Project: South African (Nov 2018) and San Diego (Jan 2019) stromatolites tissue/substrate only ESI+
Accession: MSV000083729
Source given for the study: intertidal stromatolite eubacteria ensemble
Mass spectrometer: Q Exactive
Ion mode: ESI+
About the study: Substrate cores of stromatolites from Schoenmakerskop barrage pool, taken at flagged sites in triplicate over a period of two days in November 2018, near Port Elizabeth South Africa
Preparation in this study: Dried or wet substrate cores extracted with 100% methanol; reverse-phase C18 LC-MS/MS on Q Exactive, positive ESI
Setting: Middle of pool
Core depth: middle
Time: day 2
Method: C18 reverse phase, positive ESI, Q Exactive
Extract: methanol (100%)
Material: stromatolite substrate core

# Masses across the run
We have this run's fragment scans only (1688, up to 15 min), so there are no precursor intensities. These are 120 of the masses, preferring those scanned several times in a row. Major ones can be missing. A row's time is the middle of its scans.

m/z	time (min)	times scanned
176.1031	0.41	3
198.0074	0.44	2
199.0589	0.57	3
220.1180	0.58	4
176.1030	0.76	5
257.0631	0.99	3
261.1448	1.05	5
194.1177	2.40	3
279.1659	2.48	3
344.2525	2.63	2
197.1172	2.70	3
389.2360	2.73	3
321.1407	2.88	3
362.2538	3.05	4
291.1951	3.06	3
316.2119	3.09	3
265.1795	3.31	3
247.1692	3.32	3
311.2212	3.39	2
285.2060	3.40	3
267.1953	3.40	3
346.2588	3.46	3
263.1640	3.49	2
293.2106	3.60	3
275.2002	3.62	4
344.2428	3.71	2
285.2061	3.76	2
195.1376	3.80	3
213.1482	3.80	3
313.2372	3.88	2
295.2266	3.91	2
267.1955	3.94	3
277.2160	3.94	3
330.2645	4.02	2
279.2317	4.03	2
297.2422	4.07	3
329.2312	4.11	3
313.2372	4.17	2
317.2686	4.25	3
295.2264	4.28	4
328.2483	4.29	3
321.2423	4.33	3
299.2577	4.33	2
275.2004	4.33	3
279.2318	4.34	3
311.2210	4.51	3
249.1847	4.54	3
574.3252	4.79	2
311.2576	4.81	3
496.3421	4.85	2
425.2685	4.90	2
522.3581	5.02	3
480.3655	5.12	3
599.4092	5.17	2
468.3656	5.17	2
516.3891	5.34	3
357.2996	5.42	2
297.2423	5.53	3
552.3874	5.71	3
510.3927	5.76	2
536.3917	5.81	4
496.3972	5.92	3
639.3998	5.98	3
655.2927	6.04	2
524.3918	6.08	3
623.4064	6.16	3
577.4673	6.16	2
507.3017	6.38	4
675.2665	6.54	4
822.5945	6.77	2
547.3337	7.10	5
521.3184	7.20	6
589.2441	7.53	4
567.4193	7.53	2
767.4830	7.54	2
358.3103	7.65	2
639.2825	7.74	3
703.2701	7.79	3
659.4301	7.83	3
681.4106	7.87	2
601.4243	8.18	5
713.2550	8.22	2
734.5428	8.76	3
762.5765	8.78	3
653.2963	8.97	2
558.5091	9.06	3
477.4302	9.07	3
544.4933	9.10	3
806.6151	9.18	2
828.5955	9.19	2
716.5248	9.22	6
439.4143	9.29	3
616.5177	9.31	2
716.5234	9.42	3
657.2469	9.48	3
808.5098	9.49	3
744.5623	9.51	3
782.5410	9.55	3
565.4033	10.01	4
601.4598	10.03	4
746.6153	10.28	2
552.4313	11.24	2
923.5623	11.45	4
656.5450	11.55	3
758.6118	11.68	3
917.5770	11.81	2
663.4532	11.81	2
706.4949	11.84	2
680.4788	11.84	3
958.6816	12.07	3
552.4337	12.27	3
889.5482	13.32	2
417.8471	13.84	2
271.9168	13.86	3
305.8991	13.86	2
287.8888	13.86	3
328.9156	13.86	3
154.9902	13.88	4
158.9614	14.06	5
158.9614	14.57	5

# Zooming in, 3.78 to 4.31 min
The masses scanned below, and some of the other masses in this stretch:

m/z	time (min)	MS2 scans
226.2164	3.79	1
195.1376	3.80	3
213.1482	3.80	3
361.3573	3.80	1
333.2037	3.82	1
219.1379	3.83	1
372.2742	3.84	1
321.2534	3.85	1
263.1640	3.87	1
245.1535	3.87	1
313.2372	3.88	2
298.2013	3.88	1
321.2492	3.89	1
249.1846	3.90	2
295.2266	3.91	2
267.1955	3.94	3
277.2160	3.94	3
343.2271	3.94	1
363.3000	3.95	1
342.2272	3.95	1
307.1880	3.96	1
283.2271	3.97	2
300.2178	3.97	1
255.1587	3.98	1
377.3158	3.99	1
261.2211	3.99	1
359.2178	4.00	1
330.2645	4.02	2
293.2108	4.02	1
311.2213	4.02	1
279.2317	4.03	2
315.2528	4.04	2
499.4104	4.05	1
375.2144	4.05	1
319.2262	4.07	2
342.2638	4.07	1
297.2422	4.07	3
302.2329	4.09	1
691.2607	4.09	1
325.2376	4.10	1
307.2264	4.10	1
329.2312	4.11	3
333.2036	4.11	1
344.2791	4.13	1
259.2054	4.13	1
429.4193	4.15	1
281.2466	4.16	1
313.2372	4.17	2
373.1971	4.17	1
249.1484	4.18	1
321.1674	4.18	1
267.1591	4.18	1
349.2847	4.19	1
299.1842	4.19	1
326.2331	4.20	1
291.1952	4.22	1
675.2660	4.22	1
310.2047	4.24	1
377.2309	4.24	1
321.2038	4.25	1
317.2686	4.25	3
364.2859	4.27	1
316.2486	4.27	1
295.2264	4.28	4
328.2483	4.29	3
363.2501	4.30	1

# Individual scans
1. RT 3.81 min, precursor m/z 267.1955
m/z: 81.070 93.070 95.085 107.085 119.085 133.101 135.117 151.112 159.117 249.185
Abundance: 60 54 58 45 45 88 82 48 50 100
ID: C16H27O3+; most likely C16H26O3 as [M+H]+. No structure assigned. Confidence 0.79.
Peak formulas, by exact mass: 81.070 C6H9+ | 93.070 C7H9+ | 95.085 C7H11+ | 107.085 C8H11+ | 119.085 C9H11+ | 133.101 C10H13+ | 135.117 C10H15+ | 151.112 C10H15O+ | 249.185 C16H25O2+ (loss of H2O)
Possible structures for C16H26O3 [M+H]+ (probability): 9-(5-propylfuran-2-yl)nonanoic acid, CCCc1ccc(CCCCCCCCC(=O)O)o1 0.24 | 5-Butyl-2-furanoctanoic acid, CCCCc1ccc(CCCCCCCC(=O)O)o1 0.13 | other 0.63

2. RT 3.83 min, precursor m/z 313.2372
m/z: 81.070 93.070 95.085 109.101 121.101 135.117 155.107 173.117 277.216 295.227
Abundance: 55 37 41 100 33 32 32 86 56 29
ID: Tentatively the lipid FA 18:2;O2 (C18H32O4, [M+H]+). Confidence 0.59.
Peak formulas, by exact mass: 81.070 C6H9+ | 93.070 C7H9+ | 95.085 C7H11+ | 109.101 C8H13+ | 135.117 C10H15+ | 155.107 C9H15O2+ | 173.117 C9H17O3+ | 277.216 C18H29O2+ (loss of 2 H2O) | 295.227 C18H31O3+ (loss of H2O)

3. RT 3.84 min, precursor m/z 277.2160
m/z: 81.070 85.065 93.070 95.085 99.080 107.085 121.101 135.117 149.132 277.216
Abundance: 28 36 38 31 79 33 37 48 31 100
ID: Comes out with scan 2, and together they fit one molecule, C18H32O4, as [M+H]+ there and [M+H-2H2O]+ here. That would make the ion C18H29O2+.
Peak formulas, by exact mass: 81.070 C6H9+ | 85.065 C5H9O+ | 93.070 C7H9+ | 95.085 C7H11+ | 99.080 C6H11O+ | 107.085 C8H11+ | 135.117 C10H15+ | 149.132 C11H17+ | 277.216 C18H29O2+ precursor

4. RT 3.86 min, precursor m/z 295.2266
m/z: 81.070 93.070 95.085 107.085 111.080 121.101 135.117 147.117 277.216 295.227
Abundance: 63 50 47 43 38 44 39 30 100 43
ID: Appears at about the same time as scan 2, and together they fit one molecule, C18H32O4, as [M+H]+ there and [M+H-H2O]+ here. So this ion is probably C18H31O3+.
Peak formulas, by exact mass: 81.070 C6H9+ | 93.070 C7H9+ | 95.085 C7H11+ | 107.085 C8H11+ | 111.080 C7H11O+ | 135.117 C10H15+ | 147.117 C11H15+ | 277.216 C18H29O2+ (loss of H2O) | 295.227 C18H31O3+ precursor

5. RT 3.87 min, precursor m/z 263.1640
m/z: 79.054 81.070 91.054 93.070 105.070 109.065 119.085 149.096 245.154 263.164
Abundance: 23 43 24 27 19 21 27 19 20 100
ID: Ion formula C16H23O3+; adduct and structure open. Confidence 1.00.
Peak formulas, by exact mass: 79.054 C6H7+ | 81.070 C6H9+ | 91.054 C7H7+ | 93.070 C7H9+ | 105.070 C8H9+ | 109.065 C7H9O+ | 119.085 C9H11+ | 149.096 C10H13O+ | 245.154 C16H21O2+ (loss of H2O) | 263.164 C16H23O3+ precursor

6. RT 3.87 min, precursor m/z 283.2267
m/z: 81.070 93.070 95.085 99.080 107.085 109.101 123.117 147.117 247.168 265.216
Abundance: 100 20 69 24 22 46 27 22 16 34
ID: Ion formula C17H31O3+; adduct and structure open. Confidence 0.99.
Peak formulas, by exact mass: 81.070 C6H9+ | 93.070 C7H9+ | 95.085 C7H11+ | 99.080 C6H11O+ | 107.085 C8H11+ | 109.101 C8H13+ | 123.117 C9H15+ | 147.117 C11H15+ | 265.216 C17H29O2+ (loss of H2O)

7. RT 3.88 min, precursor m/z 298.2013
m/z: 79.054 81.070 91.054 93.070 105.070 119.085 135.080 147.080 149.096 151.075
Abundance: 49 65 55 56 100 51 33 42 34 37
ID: C16H28NO4+; most likely C16H24O4 as [M+NH4]+. No structure assigned. Confidence 0.99.
Peak formulas, by exact mass: 79.054 C6H7+ | 81.070 C6H9+ | 91.054 C7H7+ | 93.070 C7H9+ | 105.070 C8H9+ | 119.085 C9H11+ | 135.080 C9H11O+ | 147.080 C10H11O+ | 149.096 C10H13O+ | 151.075 C9H11O2+

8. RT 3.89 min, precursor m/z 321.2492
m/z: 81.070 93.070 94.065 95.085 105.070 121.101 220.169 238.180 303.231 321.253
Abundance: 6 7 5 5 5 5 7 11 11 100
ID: By mass alone: 105.070 C8H9+, 95.085 C7H11+, 94.065 C6H8N+, 93.070 C7H9+, 81.070 C6H9+. No formula scored well. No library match.

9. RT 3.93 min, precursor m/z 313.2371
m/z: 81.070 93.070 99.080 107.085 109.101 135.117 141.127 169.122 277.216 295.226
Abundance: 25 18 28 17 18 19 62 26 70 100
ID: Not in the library, but it fragments like FA 18:2;O offset by +15.9949 = +O. So [M+H]+ of C18H32O4. The formula is firmer than the structure.
Peak formulas, by exact mass: 81.070 C6H9+ | 93.070 C7H9+ | 99.080 C6H11O+ | 107.085 C8H11+ | 109.101 C8H13+ | 135.117 C10H15+ | 169.122 C10H17O2+ | 277.216 C18H29O2+ (loss of 2 H2O) | 295.226 C18H31O3+ (loss of H2O)

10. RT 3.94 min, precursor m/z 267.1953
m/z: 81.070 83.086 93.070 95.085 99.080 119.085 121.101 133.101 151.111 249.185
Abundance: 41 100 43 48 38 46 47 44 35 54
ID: Ion formula C16H27O3+; adduct and structure open. Confidence 1.00.
Peak formulas, by exact mass: 81.070 C6H9+ | 83.086 C6H11+ | 93.070 C7H9+ | 95.085 C7H11+ | 99.080 C6H11O+ | 119.085 C9H11+ | 133.101 C10H13+ | 151.111 C10H15O+ | 249.185 C16H25O2+ (loss of H2O)

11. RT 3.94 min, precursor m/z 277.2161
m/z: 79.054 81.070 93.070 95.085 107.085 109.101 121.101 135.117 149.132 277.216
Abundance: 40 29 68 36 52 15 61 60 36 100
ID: Comes out with scan 2, and together they fit one molecule, C18H32O4, as [M+H]+ there and [M+H-2H2O]+ here. That would make the ion C18H29O2+.
Peak formulas, by exact mass: 79.054 C6H7+ | 81.070 C6H9+ | 93.070 C7H9+ | 95.085 C7H11+ | 107.085 C8H11+ | 109.101 C8H13+ | 135.117 C10H15+ | 149.132 C11H17+ | 277.216 C18H29O2+ precursor

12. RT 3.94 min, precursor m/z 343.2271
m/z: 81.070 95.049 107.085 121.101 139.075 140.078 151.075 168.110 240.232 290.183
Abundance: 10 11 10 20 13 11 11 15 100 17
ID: Ion formula probably C22H31O3+. Some main peaks are unassigned, so the spectrum may be mixed.

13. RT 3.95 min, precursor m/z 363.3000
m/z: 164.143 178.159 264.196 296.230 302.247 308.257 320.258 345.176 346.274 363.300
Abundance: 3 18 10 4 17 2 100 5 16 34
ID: Ion formula probably C22H39N2O2+. Confidence 0.81.
Peak formulas, by exact mass: 178.159 C12H20N+ | 264.196 C16H26NO2+ (loss of C6H13N) | 302.247 C20H32NO+ (loss of C2H7NO) | 320.258 C20H34NO2+ (loss of C2H5N) | 346.274 C22H36NO2+ (loss of NH3) | 363.300 C22H39N2O2+ precursor

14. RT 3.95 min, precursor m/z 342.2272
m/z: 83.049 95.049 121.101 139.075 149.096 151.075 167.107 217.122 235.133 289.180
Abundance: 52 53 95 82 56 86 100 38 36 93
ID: C18H32NO5+; most likely C18H28O5 as [M+NH4]+. No structure assigned. Confidence 0.97.
Peak formulas, by exact mass: 83.049 C5H7O+ | 95.049 C6H7O+ | 139.075 C8H11O2+ | 149.096 C10H13O+ | 151.075 C9H11O2+ | 167.107 C10H15O2+ | 289.180 C18H25O3+ (loss of 2 H2O + NH3)

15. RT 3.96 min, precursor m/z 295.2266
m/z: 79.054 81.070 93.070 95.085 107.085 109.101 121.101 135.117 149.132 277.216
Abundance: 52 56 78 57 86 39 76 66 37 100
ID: Appears at about the same time as scan 2, and together they fit one molecule, C18H32O4, as [M+H]+ there and [M+H-H2O]+ here. So this ion is probably C18H31O3+.
Peak formulas, by exact mass: 79.054 C6H7+ | 81.070 C6H9+ | 93.070 C7H9+ | 95.085 C7H11+ | 107.085 C8H11+ | 109.101 C8H13+ | 135.117 C10H15+ | 149.132 C11H17+ | 277.216 C18H29O2+ (loss of H2O)

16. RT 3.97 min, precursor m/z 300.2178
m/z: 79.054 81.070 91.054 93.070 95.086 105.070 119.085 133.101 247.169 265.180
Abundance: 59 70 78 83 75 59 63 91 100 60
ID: Ion formula probably C16H30NO4+. Confidence 0.77.
Peak formulas, by exact mass: 79.054 C6H7+ | 81.070 C6H9+ | 91.054 C7H7+ | 93.070 C7H9+ | 95.086 C7H11+ | 105.070 C8H9+ | 119.085 C9H11+ | 133.101 C10H13+ | 247.169 C16H23O2+ (loss of 2 H2O + NH3) | 265.180 C16H25O3+ (loss of H2O + NH3)

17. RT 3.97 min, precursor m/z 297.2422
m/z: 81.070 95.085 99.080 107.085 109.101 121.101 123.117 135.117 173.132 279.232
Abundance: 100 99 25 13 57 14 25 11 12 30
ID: Ion formula C18H33O3+; adduct and structure open. Confidence 1.00.
Peak formulas, by exact mass: 81.070 C6H9+ | 95.085 C7H11+ | 99.080 C6H11O+ | 107.085 C8H11+ | 109.101 C8H13+ | 123.117 C9H15+ | 135.117 C10H15+ | 279.232 C18H31O2+ (loss of H2O)

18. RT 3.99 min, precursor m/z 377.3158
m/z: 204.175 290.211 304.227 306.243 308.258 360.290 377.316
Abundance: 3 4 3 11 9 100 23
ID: Ion formula C23H41N2O2+; adduct and structure open. Confidence 1.00.
Peak formulas, by exact mass: 306.243 C19H32NO2+ (loss of C4H9N) | 308.258 C19H34NO2+ (loss of C4H7N) | 360.290 C23H38NO2+ (loss of NH3) | 377.316 C23H41N2O2+ precursor

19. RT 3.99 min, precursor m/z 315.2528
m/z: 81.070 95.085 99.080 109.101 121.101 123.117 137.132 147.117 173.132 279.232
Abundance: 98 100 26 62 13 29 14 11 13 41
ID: C18H35O4+; most likely C18H34O4 as [M+H]+. No structure assigned. Confidence 0.81.
Peak formulas, by exact mass: 81.070 C6H9+ | 95.085 C7H11+ | 99.080 C6H11O+ | 109.101 C8H13+ | 123.117 C9H15+ | 137.132 C10H17+ | 147.117 C11H15+ | 173.132 C13H17+ | 279.232 C18H31O2+ (loss of 2 H2O)
Possible structures for C18H34O4 [M+H]+ (probability): 18-hydroxy-(9,10)-epoxy-octadecanoate, O=C(O)CCCCCCCC1OC1CCCCCCCCO 0.10 | other 0.90

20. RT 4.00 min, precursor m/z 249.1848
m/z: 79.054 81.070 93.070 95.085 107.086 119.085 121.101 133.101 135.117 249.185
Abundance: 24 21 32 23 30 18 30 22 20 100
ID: Comes out with scan 1, and the two masses fit one molecule, C16H26O3, as [M+H]+ there and [M+H-H2O]+ here. So this ion is probably C16H25O2+.
Peak formulas, by exact mass: 79.054 C6H7+ | 81.070 C6H9+ | 93.070 C7H9+ | 95.085 C7H11+ | 107.086 C8H11+ | 119.085 C9H11+ | 133.101 C10H13+ | 135.117 C10H15+ | 249.185 C16H25O2+ precursor

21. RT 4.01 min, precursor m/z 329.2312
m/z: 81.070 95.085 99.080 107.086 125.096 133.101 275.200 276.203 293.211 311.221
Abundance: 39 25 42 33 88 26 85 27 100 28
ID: Ion formula C18H33O5+; adduct and structure open. Confidence 1.00.
Peak formulas, by exact mass: 81.070 C6H9+ | 95.085 C7H11+ | 99.080 C6H11O+ | 107.086 C8H11+ | 125.096 C8H13O+ | 133.101 C10H13+ | 275.200 C18H27O2+ (loss of 3 H2O) | 293.211 C18H29O3+ (loss of 2 H2O) | 311.221 C18H31O4+ (loss of H2O)

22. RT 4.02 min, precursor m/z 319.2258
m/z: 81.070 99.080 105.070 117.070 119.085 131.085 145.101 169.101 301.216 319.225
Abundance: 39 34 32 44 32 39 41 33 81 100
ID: Ion formula C20H31O3+; adduct and structure open. Confidence 1.00.
Peak formulas, by exact mass: 81.070 C6H9+ | 99.080 C6H11O+ | 105.070 C8H9+ | 117.070 C9H9+ | 119.085 C9H11+ | 131.085 C10H11+ | 145.101 C11H13+ | 169.101 C13H13+ | 301.216 C20H29O2+ (loss of H2O) | 319.225 C20H31O3+ precursor

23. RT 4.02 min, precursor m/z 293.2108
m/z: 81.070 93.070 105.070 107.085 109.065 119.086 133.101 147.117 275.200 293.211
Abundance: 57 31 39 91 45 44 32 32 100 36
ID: Ion formula C18H29O3+; adduct and structure open. Confidence 1.00. Likely class: Fatty Acyls.
Peak formulas, by exact mass: 81.070 C6H9+ | 93.070 C7H9+ | 105.070 C8H9+ | 107.085 C8H11+ | 109.065 C7H9O+ | 119.086 C9H11+ | 133.101 C10H13+ | 147.117 C11H15+ | 275.200 C18H27O2+ (loss of H2O) | 293.211 C18H29O3+ precursor

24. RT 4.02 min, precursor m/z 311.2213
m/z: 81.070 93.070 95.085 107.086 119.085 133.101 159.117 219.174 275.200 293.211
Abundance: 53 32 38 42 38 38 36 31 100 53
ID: Ion formula C18H31O4+; adduct and structure open. Confidence 1.00. Likely class: Fatty Acyls.
Peak formulas, by exact mass: 81.070 C6H9+ | 93.070 C7H9+ | 95.085 C7H11+ | 107.086 C8H11+ | 119.085 C9H11+ | 133.101 C10H13+ | 159.117 C12H15+ | 219.174 C15H23O+ (loss of C3H8O3) | 275.200 C18H27O2+ (loss of 2 H2O) | 293.211 C18H29O3+ (loss of H2O)

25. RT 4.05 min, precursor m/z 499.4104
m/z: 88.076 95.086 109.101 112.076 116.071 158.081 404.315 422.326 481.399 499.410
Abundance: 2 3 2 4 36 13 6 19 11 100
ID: Ion formula probably C28H55N2O5+. Confidence 0.75.
Peak formulas, by exact mass: 88.076 C4H10NO+ | 95.086 C7H11+ | 109.101 C8H13+ | 112.076 C6H10NO+ | 116.071 C5H10NO2+ | 158.081 C7H12NO3+ | 404.315 C25H42NO3+ | 422.326 C25H44NO4+ | 481.399 C28H53N2O4+ (loss of H2O) | 499.410 C28H55N2O5+ precursor

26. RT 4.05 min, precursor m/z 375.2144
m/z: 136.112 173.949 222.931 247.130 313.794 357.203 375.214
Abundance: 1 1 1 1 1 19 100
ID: C20H32NaO5+; most likely C20H32O5 as [M+Na]+. No structure assigned. Confidence 0.95. Likely class: Fatty Acyls.
Peak formulas, by exact mass: 247.130 C13H20NaO3+ | 357.203 C20H30NaO4+ (loss of H2O) | 375.214 C20H32NaO5+ precursor
Possible structures for C20H32O5 [M+Na]+ (probability): Prostaglandin E2, CCCCCC(O)C=CC1C(O)CC(=O)C1CC=CCCCC(=O)O 0.49 | PGI2, CCCCCC(O)C=CC1C(O)CC2OC(=CCCCC(=O)O)CC21 0.17 | PGD2 (LMFA03010004), CCCCCC(O)C=CC1C(=O)CC(O)C1CC=CCCCC(=O)O 0.07 | CCCCCC1C(=O)CC(O)C1C=CC(O)CC=CCCCC(=O)O 0.04 | Prostaglandin H2, CCCCCC(O)C=CC1C2CC(OO2)C1CC=CCCCC(=O)O 0.03 | other 0.20

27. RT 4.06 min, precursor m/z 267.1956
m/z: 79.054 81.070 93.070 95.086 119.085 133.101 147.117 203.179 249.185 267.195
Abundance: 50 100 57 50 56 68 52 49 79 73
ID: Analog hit: FA 18:2;O3 | [M+H-2H2O]+ | delta -26.0157 | -C2H2. That gives C16H27O3+. The scaffold is a hypothesis.
Peak formulas, by exact mass: 79.054 C6H7+ | 81.070 C6H9+ | 93.070 C7H9+ | 95.086 C7H11+ | 119.085 C9H11+ | 133.101 C10H13+ | 147.117 C11H15+ | 203.179 C15H23+ (loss of CH2O2 + H2O) | 249.185 C16H25O2+ (loss of H2O) | 267.195 C16H27O3+ precursor

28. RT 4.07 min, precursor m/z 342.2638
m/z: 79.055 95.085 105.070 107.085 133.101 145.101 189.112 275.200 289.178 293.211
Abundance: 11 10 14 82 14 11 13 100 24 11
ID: Ion formula probably C19H36NO4+. This ion alone may not settle the call. Confidence 0.87.
Peak formulas, by exact mass: 79.055 C6H7+ | 95.085 C7H11+ | 105.070 C8H9+ | 107.085 C8H11+ | 133.101 C10H13+ | 145.101 C11H13+ | 189.112 C9H17O4+ | 275.200 C18H27O2+ | 293.211 C18H29O3+

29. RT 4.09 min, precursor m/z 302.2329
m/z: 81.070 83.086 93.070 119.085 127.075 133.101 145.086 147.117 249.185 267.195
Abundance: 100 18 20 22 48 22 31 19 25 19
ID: C16H32NO4+; most likely C16H28O4 as [M+NH4]+. No structure assigned. Confidence 0.94.
Peak formulas, by exact mass: 81.070 C6H9+ | 83.086 C6H11+ | 93.070 C7H9+ | 119.085 C9H11+ | 127.075 C7H11O2+ | 133.101 C10H13+ | 145.086 C7H13O3+ | 147.117 C11H15+ | 249.185 C16H25O2+ (loss of 2 H2O + NH3) | 267.195 C16H27O3+ (loss of H2O + NH3)

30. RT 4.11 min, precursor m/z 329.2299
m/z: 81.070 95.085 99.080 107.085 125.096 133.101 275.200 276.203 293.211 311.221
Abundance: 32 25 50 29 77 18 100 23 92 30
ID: Ion formula C18H33O5+; adduct and structure open. Confidence 1.00.
Peak formulas, by exact mass: 81.070 C6H9+ | 95.085 C7H11+ | 99.080 C6H11O+ | 107.085 C8H11+ | 125.096 C8H13O+ | 133.101 C10H13+ | 275.200 C18H27O2+ (loss of 3 H2O) | 293.211 C18H29O3+ (loss of 2 H2O) | 311.221 C18H31O4+ (loss of H2O)

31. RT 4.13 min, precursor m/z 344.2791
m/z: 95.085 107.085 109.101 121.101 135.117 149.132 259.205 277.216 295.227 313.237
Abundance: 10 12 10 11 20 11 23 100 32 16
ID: Ion formula C19H38NO4+; adduct and structure open. Confidence 1.00.
Peak formulas, by exact mass: 95.085 C7H11+ | 107.085 C8H11+ | 109.101 C8H13+ | 135.117 C10H15+ | 149.132 C11H17+ | 259.205 C18H27O+ | 277.216 C18H29O2+ | 295.227 C18H31O3+ | 313.237 C18H33O4+ (loss of CH5N)

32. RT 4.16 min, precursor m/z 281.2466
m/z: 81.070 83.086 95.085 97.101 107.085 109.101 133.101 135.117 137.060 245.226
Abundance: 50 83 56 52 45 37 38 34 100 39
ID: Ion formula C18H33O2+; adduct and structure open. Confidence 1.00. Likely class: Fatty Acyls.
Peak formulas, by exact mass: 81.070 C6H9+ | 83.086 C6H11+ | 95.085 C7H11+ | 97.101 C7H13+ | 107.085 C8H11+ | 109.101 C8H13+ | 133.101 C10H13+ | 135.117 C10H15+ | 245.226 C18H29+ (loss of 2 H2O)

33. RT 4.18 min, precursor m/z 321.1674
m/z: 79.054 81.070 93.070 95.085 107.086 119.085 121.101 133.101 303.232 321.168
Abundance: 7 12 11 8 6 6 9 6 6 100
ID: C16H26NaO5+; most likely C16H26O5 as [M+Na]+. No structure assigned. This scan alone may not settle the call. Confidence 0.85.
Peak formulas, by exact mass: 79.054 C6H7+ | 81.070 C6H9+ | 93.070 C7H9+ | 95.085 C7H11+ | 107.086 C8H11+ | 119.085 C9H11+ | 133.101 C10H13+ | 321.168 C16H26NaO5+ precursor
Possible structures for C16H26O5 [M+Na]+ (probability): CC1CCC2C(C)C(O)OC3OC4(C)CCC1C32COO4 0.08 | Artemether, COC1OC2OC3(C)CCC4C(C)CCC(C1C)C24OO3 0.05 | other 0.87

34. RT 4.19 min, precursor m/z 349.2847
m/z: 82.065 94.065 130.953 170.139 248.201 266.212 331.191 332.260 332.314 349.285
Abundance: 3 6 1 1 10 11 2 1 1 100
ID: Ion formula C21H37N2O2+; adduct and structure open. Confidence 0.98.
Peak formulas, by exact mass: 82.065 C5H8N+ | 94.065 C6H8N+ | 248.201 C16H26NO+ | 266.212 C16H28NO2+ (loss of C5H9N) | 349.285 C21H37N2O2+ precursor

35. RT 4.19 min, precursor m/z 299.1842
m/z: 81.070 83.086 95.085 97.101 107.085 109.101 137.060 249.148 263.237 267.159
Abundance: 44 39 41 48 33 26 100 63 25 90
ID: C16H27O5+; most likely C16H26O5 as [M+H]+. No structure assigned. Confidence 0.91.
Peak formulas, by exact mass: 81.070 C6H9+ | 83.086 C6H11+ | 95.085 C7H11+ | 97.101 C7H13+ | 107.085 C8H11+ | 109.101 C8H13+ | 137.060 C8H9O2+ | 249.148 C15H21O3+ | 267.159 C15H23O4+ (loss of CH4O)
Possible structures for C16H26O5 [M+H]+ (probability): 9-(2-methoxy-3,4-dimethyl-5-oxofuran-2-yl)nonanoic acid, COC1(CCCCCCCCC(=O)O)OC(=O)C(C)=C1C (in silico) 0.13 | other 0.87

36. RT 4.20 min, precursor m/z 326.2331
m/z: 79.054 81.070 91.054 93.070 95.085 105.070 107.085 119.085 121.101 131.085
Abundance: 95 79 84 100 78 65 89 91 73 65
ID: C18H32NO4+; most likely C18H28O4 as [M+NH4]+. No structure assigned. Confidence 0.96.
Peak formulas, by exact mass: 79.054 C6H7+ | 81.070 C6H9+ | 91.054 C7H7+ | 93.070 C7H9+ | 95.085 C7H11+ | 105.070 C8H9+ | 107.085 C8H11+ | 119.085 C9H11+ | 131.085 C10H11+

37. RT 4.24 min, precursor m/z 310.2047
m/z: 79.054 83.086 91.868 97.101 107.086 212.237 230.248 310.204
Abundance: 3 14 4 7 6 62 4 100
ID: Tentative formulas, best first: C14H32NO4S+ 0.52. Top candidate: [M+H]+ of C14H31NO4S. If C14H32NO4S+: fragments: 230.248 C14H32NO+, 212.237 C14H30N+, 107.086 C8H11+, 97.101 C7H13+, 83.086 C6H11+, 79.054 C6H7+. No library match.

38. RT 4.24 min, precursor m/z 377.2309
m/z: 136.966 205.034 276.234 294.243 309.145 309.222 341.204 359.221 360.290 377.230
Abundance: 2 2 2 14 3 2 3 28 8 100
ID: Ion formula probably C20H34NaO5+. This scan alone may not settle the call.

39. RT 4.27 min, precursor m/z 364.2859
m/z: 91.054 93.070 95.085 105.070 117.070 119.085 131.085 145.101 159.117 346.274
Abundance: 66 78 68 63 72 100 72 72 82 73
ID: Ion formula C22H38NO3+; adduct and structure open. Confidence 1.00.
Peak formulas, by exact mass: 91.054 C7H7+ | 93.070 C7H9+ | 95.085 C7H11+ | 105.070 C8H9+ | 117.070 C9H9+ | 119.085 C9H11+ | 131.085 C10H11+ | 145.101 C11H13+ | 159.117 C12H15+ | 346.274 C22H36NO2+ (loss of H2O)

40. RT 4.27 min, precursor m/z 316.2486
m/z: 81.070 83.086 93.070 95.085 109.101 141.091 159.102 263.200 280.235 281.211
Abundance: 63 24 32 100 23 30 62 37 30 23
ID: C17H34NO4+; most likely C17H30O4 as [M+NH4]+. No structure assigned. Confidence 0.99.
Peak formulas, by exact mass: 81.070 C6H9+ | 83.086 C6H11+ | 93.070 C7H9+ | 95.085 C7H11+ | 109.101 C8H13+ | 141.091 C8H13O2+ | 159.102 C8H15O3+ | 263.200 C17H27O2+ (loss of 2 H2O + NH3) | 281.211 C17H29O3+ (loss of H2O + NH3)

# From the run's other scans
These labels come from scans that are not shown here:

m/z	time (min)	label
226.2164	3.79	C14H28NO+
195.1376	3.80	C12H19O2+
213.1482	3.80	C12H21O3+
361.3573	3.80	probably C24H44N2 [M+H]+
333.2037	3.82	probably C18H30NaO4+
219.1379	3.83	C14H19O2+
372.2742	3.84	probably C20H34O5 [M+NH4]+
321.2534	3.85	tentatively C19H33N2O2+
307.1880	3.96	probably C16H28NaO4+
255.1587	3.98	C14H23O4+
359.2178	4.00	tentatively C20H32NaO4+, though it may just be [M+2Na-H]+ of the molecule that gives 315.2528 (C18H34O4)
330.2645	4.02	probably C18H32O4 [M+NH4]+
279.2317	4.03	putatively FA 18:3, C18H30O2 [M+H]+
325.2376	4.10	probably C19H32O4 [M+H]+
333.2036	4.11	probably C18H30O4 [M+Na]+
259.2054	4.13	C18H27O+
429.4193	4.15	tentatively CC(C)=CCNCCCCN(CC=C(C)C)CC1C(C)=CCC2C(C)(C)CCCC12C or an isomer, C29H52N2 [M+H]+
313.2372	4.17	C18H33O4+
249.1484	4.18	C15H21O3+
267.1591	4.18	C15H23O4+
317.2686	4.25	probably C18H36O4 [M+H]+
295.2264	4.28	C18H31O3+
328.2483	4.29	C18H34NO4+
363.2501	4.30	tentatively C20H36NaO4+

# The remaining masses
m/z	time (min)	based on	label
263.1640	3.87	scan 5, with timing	probably [M+H-H2O]+ of the molecule that gives 298.2013 (C16H24O4)
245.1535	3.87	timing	probably [M+H-2H2O]+ of the molecule that gives 298.2013 (C16H24O4)
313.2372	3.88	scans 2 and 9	tentatively FA 18:2;O2, C18H32O4 [M+H]+
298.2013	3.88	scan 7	probably C16H24O4 [M+NH4]+
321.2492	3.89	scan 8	unknown
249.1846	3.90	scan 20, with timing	probably [M+H-H2O]+ of the molecule that gives 267.1955 (C16H26O3)
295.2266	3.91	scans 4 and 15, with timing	probably [M+H-H2O]+ of the molecule that gives 313.2372 (tentatively FA 18:2;O2)
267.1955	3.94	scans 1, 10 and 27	probably C16H26O3 [M+H]+
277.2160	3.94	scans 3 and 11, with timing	probably [M+H-2H2O]+ of the molecule that gives 313.2372 (tentatively FA 18:2;O2)
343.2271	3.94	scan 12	tentatively C22H31O3+ (the spectrum may be mixed)
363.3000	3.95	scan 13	tentatively C22H39N2O2+
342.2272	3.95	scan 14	probably C18H28O5 [M+NH4]+
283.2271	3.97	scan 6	C17H31O3+
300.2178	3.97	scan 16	tentatively C16H30NO4+
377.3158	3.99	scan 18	C23H41N2O2+
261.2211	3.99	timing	probably [M+H-H2O]+ of the molecule that gives 279.2317 (putatively FA 18:3)
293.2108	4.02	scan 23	C18H29O3+
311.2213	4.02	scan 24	C18H31O4+
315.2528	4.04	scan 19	probably C18H34O4 [M+H]+
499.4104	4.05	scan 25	tentatively C28H55N2O5+
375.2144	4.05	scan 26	probably C20H32O5 [M+Na]+
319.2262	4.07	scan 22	C20H31O3+
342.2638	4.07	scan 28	tentatively C19H36NO4+
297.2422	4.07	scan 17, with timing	probably [M+H-H2O]+ of the molecule that gives 315.2528 (C18H34O4)
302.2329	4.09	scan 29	probably C16H28O4 [M+NH4]+
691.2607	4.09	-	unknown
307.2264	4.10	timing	probably [M+H-H2O]+ of the molecule that gives 325.2376 (C19H32O4)
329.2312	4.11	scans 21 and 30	C18H33O5+
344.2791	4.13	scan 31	C19H38NO4+
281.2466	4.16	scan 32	C18H33O2+
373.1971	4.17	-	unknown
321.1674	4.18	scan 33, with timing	probably [M+Na]+ of the molecule that gives 299.1842 (C16H26O5)
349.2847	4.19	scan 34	C21H37N2O2+
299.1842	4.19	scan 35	probably C16H26O5 [M+H]+
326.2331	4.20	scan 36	probably C18H28O4 [M+NH4]+
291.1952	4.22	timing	probably [M+H-H2O]+ of the molecule that gives 326.2331 (C18H28O4)
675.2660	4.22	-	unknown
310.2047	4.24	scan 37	unknown
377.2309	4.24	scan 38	tentatively C20H34NaO5+
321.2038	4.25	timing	probably [M+Na]+ of the molecule that gives 316.2486 (C17H30O4)
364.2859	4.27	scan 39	C22H38NO3+
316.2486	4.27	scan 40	probably C17H30O4 [M+NH4]+

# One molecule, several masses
- At 3.88 min, 3 masses probably come from one molecule, tentatively FA 18:2;O2 (C18H32O4): 313.2372 [M+H]+, 295.2266 [M+H-H2O]+ and 277.2160 [M+H-2H2O]+.
- At 3.88 min, 3 masses probably come from one molecule, C16H24O4: 298.2013 [M+NH4]+, 263.1640 [M+H-H2O]+ and 245.1535 [M+H-2H2O]+.
- At 3.94 min, 2 masses probably come from one molecule, C16H26O3: 267.1955 [M+H]+ and 249.1846 [M+H-H2O]+.
- At 4.03 min, 2 masses probably come from one molecule, putatively FA 18:3 (C18H30O2): 279.2317 [M+H]+ and 261.2211 [M+H-H2O]+.
- At 4.04 min, 2 masses probably come from one molecule, C18H34O4: 315.2528 [M+H]+ and 297.2422 [M+H-H2O]+.
- At 4.10 min, 2 masses probably come from one molecule, C19H32O4: 325.2376 [M+H]+ and 307.2264 [M+H-H2O]+.
- At 4.19 min, 2 masses probably come from one molecule, C16H26O5: 299.1842 [M+H]+ and 321.1674 [M+Na]+.
- At 4.20 min, 2 masses probably come from one molecule, C18H28O4: 326.2331 [M+NH4]+ and 291.1952 [M+H-H2O]+.
- At 4.27 min, 2 masses probably come from one molecule, C17H30O4: 316.2486 [M+NH4]+ and 321.2038 [M+Na]+.